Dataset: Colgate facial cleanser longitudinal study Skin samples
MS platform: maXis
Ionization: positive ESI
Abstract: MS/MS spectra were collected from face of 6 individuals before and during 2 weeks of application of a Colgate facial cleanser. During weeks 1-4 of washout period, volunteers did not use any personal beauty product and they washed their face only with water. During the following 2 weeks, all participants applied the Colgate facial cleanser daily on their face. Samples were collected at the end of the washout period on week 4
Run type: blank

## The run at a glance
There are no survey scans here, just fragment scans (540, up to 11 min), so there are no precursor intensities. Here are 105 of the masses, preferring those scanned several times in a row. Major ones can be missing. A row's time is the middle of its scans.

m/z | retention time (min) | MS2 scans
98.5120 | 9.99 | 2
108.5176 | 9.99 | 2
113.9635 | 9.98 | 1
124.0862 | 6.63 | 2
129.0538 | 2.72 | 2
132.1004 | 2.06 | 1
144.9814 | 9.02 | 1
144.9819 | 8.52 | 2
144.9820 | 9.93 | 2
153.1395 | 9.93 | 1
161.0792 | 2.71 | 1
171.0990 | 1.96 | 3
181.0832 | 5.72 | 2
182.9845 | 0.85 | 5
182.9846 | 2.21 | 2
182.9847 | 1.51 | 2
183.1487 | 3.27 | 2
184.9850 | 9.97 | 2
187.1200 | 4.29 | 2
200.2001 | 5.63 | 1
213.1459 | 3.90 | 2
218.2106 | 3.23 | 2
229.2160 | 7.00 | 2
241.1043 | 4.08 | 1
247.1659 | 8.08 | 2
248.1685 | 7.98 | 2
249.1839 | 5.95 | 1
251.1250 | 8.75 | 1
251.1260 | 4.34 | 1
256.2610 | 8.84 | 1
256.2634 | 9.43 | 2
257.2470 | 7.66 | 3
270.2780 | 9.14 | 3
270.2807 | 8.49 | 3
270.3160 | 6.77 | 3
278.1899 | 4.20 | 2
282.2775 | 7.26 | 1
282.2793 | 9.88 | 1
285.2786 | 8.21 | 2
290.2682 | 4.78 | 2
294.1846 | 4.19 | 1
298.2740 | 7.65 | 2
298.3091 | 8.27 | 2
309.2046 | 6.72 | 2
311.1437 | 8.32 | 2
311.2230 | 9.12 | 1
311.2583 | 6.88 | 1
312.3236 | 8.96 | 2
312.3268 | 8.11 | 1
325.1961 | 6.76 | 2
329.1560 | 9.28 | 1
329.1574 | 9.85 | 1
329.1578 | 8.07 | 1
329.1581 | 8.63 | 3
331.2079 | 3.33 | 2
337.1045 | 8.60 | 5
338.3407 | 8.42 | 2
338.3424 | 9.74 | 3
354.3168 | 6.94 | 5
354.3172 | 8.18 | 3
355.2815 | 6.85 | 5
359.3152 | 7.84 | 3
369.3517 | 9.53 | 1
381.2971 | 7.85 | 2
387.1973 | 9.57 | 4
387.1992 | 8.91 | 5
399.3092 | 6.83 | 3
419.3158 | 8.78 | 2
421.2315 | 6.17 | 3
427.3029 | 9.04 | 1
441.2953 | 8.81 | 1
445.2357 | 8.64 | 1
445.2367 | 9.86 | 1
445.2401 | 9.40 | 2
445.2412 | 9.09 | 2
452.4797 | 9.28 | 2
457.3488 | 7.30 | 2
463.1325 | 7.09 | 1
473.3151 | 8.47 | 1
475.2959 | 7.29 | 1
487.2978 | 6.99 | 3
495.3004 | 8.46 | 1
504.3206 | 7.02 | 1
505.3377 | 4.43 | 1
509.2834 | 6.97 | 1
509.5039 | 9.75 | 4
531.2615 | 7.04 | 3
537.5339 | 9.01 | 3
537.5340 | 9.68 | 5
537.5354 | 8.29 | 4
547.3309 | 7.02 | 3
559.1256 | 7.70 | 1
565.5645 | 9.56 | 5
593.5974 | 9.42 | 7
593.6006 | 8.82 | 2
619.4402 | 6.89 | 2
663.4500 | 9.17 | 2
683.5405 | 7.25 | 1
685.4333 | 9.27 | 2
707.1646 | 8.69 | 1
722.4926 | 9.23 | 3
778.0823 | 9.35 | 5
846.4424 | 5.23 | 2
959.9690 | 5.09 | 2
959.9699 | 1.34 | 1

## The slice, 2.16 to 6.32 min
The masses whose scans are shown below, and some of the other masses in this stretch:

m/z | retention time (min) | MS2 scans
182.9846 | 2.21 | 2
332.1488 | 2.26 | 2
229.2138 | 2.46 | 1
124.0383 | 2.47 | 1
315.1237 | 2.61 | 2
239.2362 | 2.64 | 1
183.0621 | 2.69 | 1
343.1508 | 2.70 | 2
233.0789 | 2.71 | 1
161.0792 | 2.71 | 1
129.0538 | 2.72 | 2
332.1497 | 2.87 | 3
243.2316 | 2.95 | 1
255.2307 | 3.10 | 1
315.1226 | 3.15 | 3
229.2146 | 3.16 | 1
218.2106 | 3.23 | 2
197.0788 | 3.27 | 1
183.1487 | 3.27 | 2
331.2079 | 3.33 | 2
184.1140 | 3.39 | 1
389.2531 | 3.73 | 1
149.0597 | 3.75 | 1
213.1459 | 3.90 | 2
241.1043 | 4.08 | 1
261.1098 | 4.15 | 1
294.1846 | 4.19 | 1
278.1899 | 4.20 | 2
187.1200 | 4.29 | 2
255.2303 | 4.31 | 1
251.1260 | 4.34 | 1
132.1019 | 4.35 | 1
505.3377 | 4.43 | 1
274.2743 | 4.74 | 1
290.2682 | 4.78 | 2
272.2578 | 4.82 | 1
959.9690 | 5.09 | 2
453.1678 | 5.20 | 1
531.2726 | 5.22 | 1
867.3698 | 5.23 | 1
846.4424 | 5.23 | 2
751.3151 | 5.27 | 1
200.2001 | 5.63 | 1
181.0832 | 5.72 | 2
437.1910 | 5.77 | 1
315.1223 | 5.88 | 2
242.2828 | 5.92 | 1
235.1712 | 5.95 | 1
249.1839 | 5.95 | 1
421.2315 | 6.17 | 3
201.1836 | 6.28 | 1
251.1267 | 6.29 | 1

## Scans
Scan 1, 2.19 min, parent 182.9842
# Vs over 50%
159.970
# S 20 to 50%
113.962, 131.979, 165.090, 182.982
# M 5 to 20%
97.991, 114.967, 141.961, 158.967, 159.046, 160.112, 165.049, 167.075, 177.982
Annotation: Reads as inorganic or metal-containing ion. This scan alone may not settle the call. Estimated probability 0.77.

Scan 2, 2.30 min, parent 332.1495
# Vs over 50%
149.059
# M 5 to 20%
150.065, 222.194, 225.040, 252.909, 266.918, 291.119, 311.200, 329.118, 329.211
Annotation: Ion C18H22NO5+, likely [M+NH4]+ of C18H18O5; structure open. This scan alone may not settle the call. Estimated probability 0.71.
Candidates for C18H18O5 [M+NH4]+, with the chance of each: Diethylene glycol dibenzoate, O=C(OCCOCCOC(=O)c1ccccc1)c1ccccc1, p=32% | something else, p=68%

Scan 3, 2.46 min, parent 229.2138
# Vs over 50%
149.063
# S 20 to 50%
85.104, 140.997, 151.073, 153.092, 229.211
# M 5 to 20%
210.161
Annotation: Ion formula probably C14H29O2+. This scan alone may not settle the call. Much of the strong signal is not assigned to this ion.

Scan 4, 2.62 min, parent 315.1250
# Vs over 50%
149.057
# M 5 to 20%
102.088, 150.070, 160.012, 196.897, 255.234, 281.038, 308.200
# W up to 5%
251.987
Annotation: Composition C18H19O5+; not identified further. This scan alone may not settle the call. Much of the strong signal is not assigned to this ion.

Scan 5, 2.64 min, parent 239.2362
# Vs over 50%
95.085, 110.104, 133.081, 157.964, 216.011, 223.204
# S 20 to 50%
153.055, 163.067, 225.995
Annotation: Ion C16H31O+, likely [M+H]+ of C16H30O; structure open.

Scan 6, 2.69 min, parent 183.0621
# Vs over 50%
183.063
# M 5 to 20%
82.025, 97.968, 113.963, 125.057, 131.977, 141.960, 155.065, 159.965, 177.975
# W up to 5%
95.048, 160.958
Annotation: Reads as inorganic or metal-containing ion. This scan alone may not settle the call. Estimated probability 0.53.

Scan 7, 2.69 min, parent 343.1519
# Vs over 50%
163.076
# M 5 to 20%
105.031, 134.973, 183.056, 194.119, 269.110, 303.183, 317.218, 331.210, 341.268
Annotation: [M+H]+ of C20H22O5, probably Di(propylene glycol) dibenzoate, CC(COCC(C)OC(=O)c1ccccc1)OC(=O)c1ccccc1. Estimated probability 0.75.
Candidates for C20H22O5 [M+H]+, with the chance of each: Di(propylene glycol) dibenzoate, CC(COCC(C)OC(=O)c1ccccc1)OC(=O)c1ccccc1, p=75% | something else, p=25%

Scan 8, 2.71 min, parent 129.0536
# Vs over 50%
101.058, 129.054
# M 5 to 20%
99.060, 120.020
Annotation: Neutral losses: CO to 101.058. Ion formula probably C6H9O3+. This scan alone may not settle the call. Estimated probability 0.86.
Candidates for C6H8O3 [M+H]+, with the chance of each: Furaneol, CC1=C(O)C(=O)C(C)O1, p=12% | 3-ethenyl-1,4-dioxan-2-one, C=CC1OCCOC1=O, p=4% | 5-hydroxy-3,4-dimethyl-3H-furan-2-one, CC1=C(O)OC(=O)C1C, p=4% | something else, p=80%

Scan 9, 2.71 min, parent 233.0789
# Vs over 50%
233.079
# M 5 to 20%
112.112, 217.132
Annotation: Composition C11H14NaO4+; not identified further. This scan alone may not settle the call.

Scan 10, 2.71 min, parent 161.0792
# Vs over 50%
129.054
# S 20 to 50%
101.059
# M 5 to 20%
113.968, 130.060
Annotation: Neutral losses: CH4O to 129.054, C2H4O2 to 101.059. Ion C7H13O4+, likely [M+H]+ of C7H12O4; structure open. Estimated probability 0.86.

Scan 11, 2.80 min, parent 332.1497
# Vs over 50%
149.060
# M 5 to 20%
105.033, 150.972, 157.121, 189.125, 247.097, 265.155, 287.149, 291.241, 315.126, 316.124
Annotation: [M+NH4]+ of C18H18O5; probably Diethylene glycol dibenzoate, O=C(OCCOCCOC(=O)c1ccccc1)c1ccccc1 or a near isomer. Estimated probability 0.75.
Candidates for C18H18O5 [M+NH4]+, with the chance of each: Diethylene glycol dibenzoate, O=C(OCCOCCOC(=O)c1ccccc1)c1ccccc1, p=41% | something else, p=59%

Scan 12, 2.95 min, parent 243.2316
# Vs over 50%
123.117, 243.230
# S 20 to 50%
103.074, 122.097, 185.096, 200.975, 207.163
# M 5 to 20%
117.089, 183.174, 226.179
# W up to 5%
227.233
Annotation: Ion C15H31O2+, likely [M+H]+ of C15H30O2; structure open.

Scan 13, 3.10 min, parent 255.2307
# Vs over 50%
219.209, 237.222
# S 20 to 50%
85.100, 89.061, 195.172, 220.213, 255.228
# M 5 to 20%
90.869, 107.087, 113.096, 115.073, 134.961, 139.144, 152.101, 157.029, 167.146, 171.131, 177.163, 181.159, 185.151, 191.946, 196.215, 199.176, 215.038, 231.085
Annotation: Neutral losses: 2 H2O to 219.209. Ion C16H31O2+, likely [M+H]+ of C16H30O2; structure open.

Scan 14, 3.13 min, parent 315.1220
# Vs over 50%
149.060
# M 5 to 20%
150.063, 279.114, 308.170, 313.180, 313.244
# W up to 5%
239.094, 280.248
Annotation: Ion C18H19O5+, likely [M+H]+ of C18H18O5; structure open. This scan alone may not settle the call. Estimated probability 0.76.

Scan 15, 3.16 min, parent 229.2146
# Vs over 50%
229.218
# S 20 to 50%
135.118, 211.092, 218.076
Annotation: Ion formula probably C14H29O2+. This scan alone may not settle the call.

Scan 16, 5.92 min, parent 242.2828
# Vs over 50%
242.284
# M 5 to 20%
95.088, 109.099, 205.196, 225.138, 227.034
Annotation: Ion formula probably C16H36N+. This scan alone may not settle the call.

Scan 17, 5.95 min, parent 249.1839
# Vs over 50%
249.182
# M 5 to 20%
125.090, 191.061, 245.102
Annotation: Composition C16H25O2+; not identified further. This scan alone may not settle the call.

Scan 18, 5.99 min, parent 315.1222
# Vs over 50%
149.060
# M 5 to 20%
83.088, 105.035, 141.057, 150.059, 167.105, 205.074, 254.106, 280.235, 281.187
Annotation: [M+H]+ of C18H18O5, probably Diethylene glycol dibenzoate, O=C(OCCOCCOC(=O)c1ccccc1)c1ccccc1.

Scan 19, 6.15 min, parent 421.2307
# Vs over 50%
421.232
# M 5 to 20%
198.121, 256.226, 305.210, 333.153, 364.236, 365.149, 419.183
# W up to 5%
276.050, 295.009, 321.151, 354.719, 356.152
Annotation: Composition C18H39NaO7P+; not identified further. This scan alone may not settle the call.

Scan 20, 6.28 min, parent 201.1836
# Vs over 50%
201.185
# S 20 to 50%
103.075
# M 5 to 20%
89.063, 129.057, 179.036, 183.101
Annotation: Composition C12H25O2+; not identified further. This scan alone may not settle the call.

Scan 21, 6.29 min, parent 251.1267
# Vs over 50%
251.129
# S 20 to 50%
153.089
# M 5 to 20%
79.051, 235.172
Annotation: Ion formula probably C14H19O4+. May be an in-source fragment.

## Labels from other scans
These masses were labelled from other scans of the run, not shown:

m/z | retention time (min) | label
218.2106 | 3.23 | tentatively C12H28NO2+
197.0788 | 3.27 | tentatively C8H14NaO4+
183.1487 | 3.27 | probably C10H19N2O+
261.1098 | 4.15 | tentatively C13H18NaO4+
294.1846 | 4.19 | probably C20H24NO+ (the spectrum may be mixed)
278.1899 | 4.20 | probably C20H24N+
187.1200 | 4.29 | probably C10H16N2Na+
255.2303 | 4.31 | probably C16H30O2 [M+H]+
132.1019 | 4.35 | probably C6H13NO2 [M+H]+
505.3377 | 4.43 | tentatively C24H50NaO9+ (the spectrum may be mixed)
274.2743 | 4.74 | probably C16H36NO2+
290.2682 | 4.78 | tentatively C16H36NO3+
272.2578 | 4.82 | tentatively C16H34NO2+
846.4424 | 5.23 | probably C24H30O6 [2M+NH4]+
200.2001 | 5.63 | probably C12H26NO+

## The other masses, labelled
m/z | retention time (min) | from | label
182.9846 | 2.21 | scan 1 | probably an inorganic or metal-containing ion
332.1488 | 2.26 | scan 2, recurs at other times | probably C18H18O5 [M+NH4]+ (perhaps background, or a peak's tail)
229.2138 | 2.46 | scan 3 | tentatively C14H29O2+ (the spectrum may be mixed)
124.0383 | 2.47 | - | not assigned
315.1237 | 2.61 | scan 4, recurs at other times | probably C18H19O5+ (the spectrum may be mixed) (perhaps background, or a peak's tail)
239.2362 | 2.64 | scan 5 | probably C16H30O [M+H]+
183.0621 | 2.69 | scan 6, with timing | probably [M+Na]+ of the molecule that gives 161.0792 (C7H12O4)
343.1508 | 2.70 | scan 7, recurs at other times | likely Di(propylene glycol) dibenzoate, C20H22O5 [M+H]+, usually a lab contaminant (perhaps background, or a peak's tail)
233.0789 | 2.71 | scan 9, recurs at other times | probably C11H14NaO4+ (perhaps background, or a peak's tail)
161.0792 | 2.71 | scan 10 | probably C7H12O4 [M+H]+
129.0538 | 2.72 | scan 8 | tentatively C6H9O3+
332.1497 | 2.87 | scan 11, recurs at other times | likely Diethylene glycol dibenzoate or an isomer, C18H18O5 [M+NH4]+, usually a lab contaminant (perhaps background, or a peak's tail)
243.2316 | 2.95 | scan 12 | probably C15H30O2 [M+H]+
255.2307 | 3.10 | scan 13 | probably C16H30O2 [M+H]+
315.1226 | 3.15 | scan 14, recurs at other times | probably C18H18O5 [M+H]+ (perhaps background, or a peak's tail)
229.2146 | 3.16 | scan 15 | tentatively C14H29O2+
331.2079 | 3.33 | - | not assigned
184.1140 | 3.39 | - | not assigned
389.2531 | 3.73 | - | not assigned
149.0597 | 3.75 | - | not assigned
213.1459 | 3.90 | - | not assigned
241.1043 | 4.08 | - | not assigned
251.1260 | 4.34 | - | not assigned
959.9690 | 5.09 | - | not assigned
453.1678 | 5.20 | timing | probably [M+K]+ of the molecule that gives 846.4424 (C24H30O6)
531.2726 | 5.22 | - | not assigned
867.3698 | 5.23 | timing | probably [2M+K]+ of the molecule that gives 846.4424 (C24H30O6)
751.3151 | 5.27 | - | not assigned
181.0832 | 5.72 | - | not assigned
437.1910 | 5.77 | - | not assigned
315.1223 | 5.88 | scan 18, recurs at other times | likely Diethylene glycol dibenzoate, C18H18O5 [M+H]+, usually a lab contaminant (perhaps background, or a peak's tail)
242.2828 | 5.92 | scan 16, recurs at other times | tentatively C16H36N+ (perhaps background, or a peak's tail)
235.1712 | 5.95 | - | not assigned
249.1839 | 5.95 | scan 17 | probably C16H25O2+
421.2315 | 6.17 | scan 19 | probably C18H39NaO7P+
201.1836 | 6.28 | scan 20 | probably C12H25O2+
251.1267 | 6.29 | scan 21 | tentatively C14H19O4+

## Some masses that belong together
- At 2.71 min, 2 masses probably come from one molecule, C7H12O4: 161.0792 [M+H]+ and 183.0621 [M+Na]+.
- At 5.23 min, 3 masses probably come from one molecule, C24H30O6: 846.4424 [2M+NH4]+, 453.1678 [M+K]+ and 867.3698 [2M+K]+.